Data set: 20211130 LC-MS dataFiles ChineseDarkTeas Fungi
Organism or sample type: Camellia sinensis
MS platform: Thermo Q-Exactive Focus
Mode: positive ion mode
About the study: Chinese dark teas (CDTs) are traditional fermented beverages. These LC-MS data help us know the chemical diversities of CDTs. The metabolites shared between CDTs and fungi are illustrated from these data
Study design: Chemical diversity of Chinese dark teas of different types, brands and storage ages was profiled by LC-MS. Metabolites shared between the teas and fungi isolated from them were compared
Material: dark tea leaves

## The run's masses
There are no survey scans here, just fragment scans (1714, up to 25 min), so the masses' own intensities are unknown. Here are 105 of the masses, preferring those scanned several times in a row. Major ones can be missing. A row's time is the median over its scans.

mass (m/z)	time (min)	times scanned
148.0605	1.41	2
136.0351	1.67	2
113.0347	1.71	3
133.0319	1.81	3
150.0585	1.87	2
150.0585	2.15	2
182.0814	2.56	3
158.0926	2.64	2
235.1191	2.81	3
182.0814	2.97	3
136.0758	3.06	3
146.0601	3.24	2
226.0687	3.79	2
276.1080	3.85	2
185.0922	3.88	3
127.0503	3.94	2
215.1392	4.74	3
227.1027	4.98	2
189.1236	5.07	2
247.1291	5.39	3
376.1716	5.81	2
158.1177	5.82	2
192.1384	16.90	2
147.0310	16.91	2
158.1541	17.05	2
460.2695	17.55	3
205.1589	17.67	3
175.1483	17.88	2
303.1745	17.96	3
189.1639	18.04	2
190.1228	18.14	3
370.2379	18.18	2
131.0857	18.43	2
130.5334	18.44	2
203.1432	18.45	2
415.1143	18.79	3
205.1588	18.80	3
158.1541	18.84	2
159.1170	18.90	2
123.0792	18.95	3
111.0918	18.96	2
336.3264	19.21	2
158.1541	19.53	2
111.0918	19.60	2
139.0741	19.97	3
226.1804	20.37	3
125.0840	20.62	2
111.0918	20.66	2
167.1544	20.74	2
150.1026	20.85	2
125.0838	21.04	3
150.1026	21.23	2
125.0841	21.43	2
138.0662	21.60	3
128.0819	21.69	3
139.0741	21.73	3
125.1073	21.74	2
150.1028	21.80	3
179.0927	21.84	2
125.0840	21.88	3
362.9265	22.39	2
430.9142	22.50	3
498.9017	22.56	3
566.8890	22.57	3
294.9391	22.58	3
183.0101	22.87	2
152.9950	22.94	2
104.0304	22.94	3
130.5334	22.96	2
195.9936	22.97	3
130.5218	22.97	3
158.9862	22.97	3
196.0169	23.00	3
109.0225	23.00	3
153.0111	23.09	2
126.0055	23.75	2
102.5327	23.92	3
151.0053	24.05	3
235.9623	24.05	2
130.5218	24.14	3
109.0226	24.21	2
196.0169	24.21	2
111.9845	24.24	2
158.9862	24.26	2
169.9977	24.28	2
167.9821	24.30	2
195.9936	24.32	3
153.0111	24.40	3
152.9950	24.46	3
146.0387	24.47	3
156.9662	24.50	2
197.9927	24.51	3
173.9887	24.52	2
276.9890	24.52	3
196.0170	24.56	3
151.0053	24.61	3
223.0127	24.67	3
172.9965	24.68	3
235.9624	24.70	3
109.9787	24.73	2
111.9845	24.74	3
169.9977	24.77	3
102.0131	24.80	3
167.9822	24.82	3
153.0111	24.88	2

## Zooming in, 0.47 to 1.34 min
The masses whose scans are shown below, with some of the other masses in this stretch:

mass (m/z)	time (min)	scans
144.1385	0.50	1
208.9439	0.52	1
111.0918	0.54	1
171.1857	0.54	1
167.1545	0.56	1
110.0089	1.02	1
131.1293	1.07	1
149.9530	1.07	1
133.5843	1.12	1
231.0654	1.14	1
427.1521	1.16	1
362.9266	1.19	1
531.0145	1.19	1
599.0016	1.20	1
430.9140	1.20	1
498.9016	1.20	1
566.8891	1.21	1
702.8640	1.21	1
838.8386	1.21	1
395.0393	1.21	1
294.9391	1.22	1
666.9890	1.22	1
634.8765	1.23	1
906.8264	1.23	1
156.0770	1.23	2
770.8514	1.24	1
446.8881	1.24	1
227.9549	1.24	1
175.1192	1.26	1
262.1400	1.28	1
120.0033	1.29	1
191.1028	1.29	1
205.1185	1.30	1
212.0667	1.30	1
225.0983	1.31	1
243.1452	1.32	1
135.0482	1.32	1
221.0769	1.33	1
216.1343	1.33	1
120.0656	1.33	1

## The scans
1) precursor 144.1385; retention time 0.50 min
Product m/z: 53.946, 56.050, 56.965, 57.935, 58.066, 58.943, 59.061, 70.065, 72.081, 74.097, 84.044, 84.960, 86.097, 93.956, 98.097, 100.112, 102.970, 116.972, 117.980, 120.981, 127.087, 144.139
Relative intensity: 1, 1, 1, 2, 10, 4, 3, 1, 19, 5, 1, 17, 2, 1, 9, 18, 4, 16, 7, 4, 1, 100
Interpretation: Ion formula C8H18NO+; adduct and structure open.
Fragment ions:
  56.050: C3H6N+
  58.066: C3H8N+
  70.065: C4H8N+
  72.081: C4H10N+
  74.097: C4H12N+
  86.097: C5H12N+
  98.097: C6H12N+
  100.112: C6H14N+
  144.139: precursor

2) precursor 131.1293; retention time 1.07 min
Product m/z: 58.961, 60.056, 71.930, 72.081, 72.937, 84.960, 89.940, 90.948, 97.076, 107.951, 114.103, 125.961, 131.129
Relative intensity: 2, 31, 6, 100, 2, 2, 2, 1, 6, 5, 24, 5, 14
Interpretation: [M+H]+ of C5H14N4: Agmatine, N=C(N)NCCCCN. Class: Organonitrogen compounds.
Structure candidates for C5H14N4 [M+H]+, most likely first:
  Agmatine, N=C(N)NCCCCN: 0.94
  not listed: 0.06
Fragment ions:
  72.081: C4H10N+ (piece *CCCCN)
  114.103: C5H12N3+
  131.129: precursor

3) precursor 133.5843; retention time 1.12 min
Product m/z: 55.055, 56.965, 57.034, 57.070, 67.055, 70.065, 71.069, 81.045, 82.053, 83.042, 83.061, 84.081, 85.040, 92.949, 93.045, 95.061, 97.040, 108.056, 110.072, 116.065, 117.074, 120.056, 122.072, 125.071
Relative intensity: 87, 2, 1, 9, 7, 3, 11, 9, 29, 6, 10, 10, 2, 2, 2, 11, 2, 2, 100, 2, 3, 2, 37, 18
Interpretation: Unassigned.

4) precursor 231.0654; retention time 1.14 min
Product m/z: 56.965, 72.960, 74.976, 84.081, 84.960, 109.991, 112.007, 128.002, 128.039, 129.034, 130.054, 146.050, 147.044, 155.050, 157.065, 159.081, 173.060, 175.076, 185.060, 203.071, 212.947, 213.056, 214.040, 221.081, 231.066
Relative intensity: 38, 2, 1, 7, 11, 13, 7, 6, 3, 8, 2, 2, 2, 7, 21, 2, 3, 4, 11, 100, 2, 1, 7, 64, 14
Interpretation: Tentative composition C13H11O4+. This spectrum alone may not be enough to confirm it.
Fragment ions:
  129.034: C9H5O+
  155.050: C11H7O+
  157.065: C11H9O+
  185.060: C12H9O2+
  203.071: C12H11O3+
  231.066: precursor

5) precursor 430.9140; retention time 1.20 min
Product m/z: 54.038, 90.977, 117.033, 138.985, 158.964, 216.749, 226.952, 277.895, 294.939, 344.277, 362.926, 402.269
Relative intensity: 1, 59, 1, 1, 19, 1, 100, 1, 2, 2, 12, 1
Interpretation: Likely salt cluster ion.

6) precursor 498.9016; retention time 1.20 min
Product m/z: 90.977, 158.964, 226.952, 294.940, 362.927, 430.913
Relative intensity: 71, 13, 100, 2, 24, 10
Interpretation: Likely salt cluster ion.

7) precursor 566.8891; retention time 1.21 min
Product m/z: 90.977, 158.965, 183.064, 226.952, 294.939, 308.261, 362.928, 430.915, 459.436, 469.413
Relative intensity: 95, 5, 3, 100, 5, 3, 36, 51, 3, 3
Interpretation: Likely salt cluster ion.

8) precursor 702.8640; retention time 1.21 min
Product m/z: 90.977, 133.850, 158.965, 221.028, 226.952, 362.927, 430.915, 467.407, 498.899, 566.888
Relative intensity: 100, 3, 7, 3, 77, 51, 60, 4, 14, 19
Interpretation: Likely salt cluster ion.

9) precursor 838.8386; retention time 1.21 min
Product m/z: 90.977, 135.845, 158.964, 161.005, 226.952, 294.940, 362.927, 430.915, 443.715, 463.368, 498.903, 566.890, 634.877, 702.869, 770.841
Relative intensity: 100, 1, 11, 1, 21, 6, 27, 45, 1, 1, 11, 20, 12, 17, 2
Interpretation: Likely salt cluster ion.

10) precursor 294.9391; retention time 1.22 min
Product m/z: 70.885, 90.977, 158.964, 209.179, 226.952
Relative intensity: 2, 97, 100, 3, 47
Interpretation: Likely salt cluster ion.

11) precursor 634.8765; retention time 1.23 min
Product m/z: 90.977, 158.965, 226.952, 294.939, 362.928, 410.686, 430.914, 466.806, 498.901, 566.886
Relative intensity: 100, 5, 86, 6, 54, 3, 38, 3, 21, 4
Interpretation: Likely salt cluster ion.

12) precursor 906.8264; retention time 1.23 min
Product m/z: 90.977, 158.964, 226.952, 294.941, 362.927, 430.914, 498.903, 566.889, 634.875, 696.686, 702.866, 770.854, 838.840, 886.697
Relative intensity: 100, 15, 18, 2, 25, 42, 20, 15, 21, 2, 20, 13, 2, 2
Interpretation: Likely salt cluster ion.

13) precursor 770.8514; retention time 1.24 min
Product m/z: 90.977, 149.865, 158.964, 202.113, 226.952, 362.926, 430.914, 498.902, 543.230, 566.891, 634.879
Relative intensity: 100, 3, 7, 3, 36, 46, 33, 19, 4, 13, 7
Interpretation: Likely salt cluster ion.

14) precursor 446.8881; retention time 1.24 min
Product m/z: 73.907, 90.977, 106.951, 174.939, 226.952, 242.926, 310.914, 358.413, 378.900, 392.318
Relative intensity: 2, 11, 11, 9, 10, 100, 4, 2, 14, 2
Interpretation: Likely inorganic or metal-containing ion.

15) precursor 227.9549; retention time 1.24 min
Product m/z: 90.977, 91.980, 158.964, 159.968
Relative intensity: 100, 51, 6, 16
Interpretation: Likely inorganic or metal-containing ion.

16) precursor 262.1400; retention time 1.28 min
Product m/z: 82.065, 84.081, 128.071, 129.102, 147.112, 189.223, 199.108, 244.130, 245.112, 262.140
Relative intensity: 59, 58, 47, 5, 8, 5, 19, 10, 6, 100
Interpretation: Tentatively CC(NC(=O)C(N)CCCC(N)C(=O)O)C(=O)O or a related isomer (C10H19N3O5, [M+H]+). Class: Carboxylic acids and derivatives.
Fragment ions:
  82.065: C5H8N+
  84.081: C5H10N+
  128.071: C6H10NO2+
  129.102: C6H13N2O+
  147.112: C6H15N2O2+
  199.108: C9H15N2O3+
  244.130: C10H18N3O4+
  262.140: precursor

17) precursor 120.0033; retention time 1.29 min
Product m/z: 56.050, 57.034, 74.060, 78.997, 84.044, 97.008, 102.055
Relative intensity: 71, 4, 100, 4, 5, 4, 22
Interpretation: Unassigned.

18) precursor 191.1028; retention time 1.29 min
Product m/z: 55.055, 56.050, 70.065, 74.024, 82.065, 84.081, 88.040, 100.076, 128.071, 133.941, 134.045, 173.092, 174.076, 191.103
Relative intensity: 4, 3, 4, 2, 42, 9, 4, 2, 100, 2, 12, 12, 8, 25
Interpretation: [M+H]+, C7H14N2O4, NC(CCCC(N)C(=O)O)C(=O)O, 2,6-diaminopimelic acid [level 2]. Compound class: Organic acids and derivatives / Carboxylic acids and derivatives.
Fragment ions:
  55.055: C4H7+
  82.065: C5H8N+
  84.081: C5H10N+
  100.076: C5H10NO+
  128.071: C6H10NO2+
  173.092: C7H13N2O3+
  174.076: C7H12NO4+
  191.103: precursor

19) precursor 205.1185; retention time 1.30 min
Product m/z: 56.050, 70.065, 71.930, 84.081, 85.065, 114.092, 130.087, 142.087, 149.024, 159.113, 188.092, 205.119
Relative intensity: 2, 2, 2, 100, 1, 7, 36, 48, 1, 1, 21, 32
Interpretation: Level 2: CML - carboxymethyl lysine | C8H16N2O4 | [M+H]+ | NC(CCCCNCC(=O)O)C(=O)O. (Organic acids and derivatives > Carboxylic acids and derivatives).
Fragment ions:
  84.081: C5H10N+
  130.087: C6H12NO2+
  142.087: C7H12NO2+
  159.113: C7H15N2O2+
  188.092: C8H14NO4+
  205.119: precursor

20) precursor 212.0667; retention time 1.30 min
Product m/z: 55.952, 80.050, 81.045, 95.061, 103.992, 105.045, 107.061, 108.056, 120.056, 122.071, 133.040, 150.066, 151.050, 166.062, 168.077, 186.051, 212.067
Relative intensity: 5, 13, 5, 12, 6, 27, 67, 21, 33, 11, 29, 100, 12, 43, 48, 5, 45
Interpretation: Ion C8H10N3O4+, likely [M+H]+ of C8H9N3O4; structure open.
Structure candidates for C8H9N3O4 [M+H]+, most likely first:
  O=C(O)C1Cc2[nH]cnc2C(C(=O)O)N1: 0.23
  O=C(O)C1Cc2nc[nH]c2CN1C(=O)O: 0.03
  not listed: 0.74
Fragment ions:
  80.050: C5H6N+
  81.045: C4H5N2+
  95.061: C5H7N2+
  105.045: C6H5N2+
  107.061: C6H7N2+
  108.056: C5H6N3+
  120.056: C6H6N3+
  122.071: C6H8N3+
  133.040: C7H5N2O+
  150.066: C7H8N3O+
  151.050: C7H7N2O2+
  166.062: C7H8N3O2+
  168.077: C7H10N3O2+
  186.051: C6H8N3O4+
  212.067: precursor

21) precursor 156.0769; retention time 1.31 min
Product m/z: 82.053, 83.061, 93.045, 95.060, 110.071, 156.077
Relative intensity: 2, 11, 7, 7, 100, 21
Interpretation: [M+H]+ of histidine (C6H9N3O2); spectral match. NC(Cc1cnc[nH]1)C(=O)O. Class: Carboxylic acids and derivatives.
Fragment ions:
  83.061: C4H7N2+ (piece *Cc1cnc[nH]1)
  93.045: C5H5N2+
  95.060: C5H7N2+
  110.071: C5H8N3+ histidine immonium
  156.077: precursor

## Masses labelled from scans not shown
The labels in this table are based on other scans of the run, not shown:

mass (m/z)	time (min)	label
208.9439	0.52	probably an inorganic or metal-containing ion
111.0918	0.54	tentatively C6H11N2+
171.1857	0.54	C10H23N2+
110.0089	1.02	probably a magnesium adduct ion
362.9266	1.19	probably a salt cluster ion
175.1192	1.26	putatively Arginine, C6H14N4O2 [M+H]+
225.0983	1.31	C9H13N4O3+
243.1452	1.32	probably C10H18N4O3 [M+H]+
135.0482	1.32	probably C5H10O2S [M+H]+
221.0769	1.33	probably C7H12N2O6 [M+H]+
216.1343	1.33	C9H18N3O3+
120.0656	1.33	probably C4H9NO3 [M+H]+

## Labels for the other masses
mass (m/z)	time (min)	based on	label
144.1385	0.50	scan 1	C8H18NO+
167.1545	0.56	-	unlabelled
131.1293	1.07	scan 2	Agmatine, C5H14N4 [M+H]+
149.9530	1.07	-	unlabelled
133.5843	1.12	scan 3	unlabelled
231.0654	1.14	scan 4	tentatively C13H11O4+
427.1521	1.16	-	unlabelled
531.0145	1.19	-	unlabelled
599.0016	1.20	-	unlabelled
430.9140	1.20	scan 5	probably a salt cluster ion
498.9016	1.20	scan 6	probably a salt cluster ion
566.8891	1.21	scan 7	probably a salt cluster ion
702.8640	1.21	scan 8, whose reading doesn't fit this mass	unlabelled
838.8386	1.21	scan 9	probably a salt cluster ion
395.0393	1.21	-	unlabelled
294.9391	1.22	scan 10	probably a salt cluster ion
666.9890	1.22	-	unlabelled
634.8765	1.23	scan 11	probably a salt cluster ion
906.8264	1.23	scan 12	probably a salt cluster ion
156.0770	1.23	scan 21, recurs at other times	putatively histidine, C6H9N3O2 [M+H]+ (perhaps background, or a peak's tail)
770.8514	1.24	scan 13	probably a salt cluster ion
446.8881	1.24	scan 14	probably an inorganic or metal-containing ion
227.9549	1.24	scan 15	probably an inorganic or metal-containing ion
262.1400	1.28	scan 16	tentatively CC(NC(=O)C(N)CCCC(N)C(=O)O)C(=O)O or an isomer, C10H19N3O5 [M+H]+
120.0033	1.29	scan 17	unlabelled
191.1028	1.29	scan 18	putatively 2,6-diaminopimelic acid, C7H14N2O4 [M+H]+
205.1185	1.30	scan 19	putatively CML - carboxymethyl lysine, C8H16N2O4 [M+H]+
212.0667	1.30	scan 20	probably C8H9N3O4 [M+H]+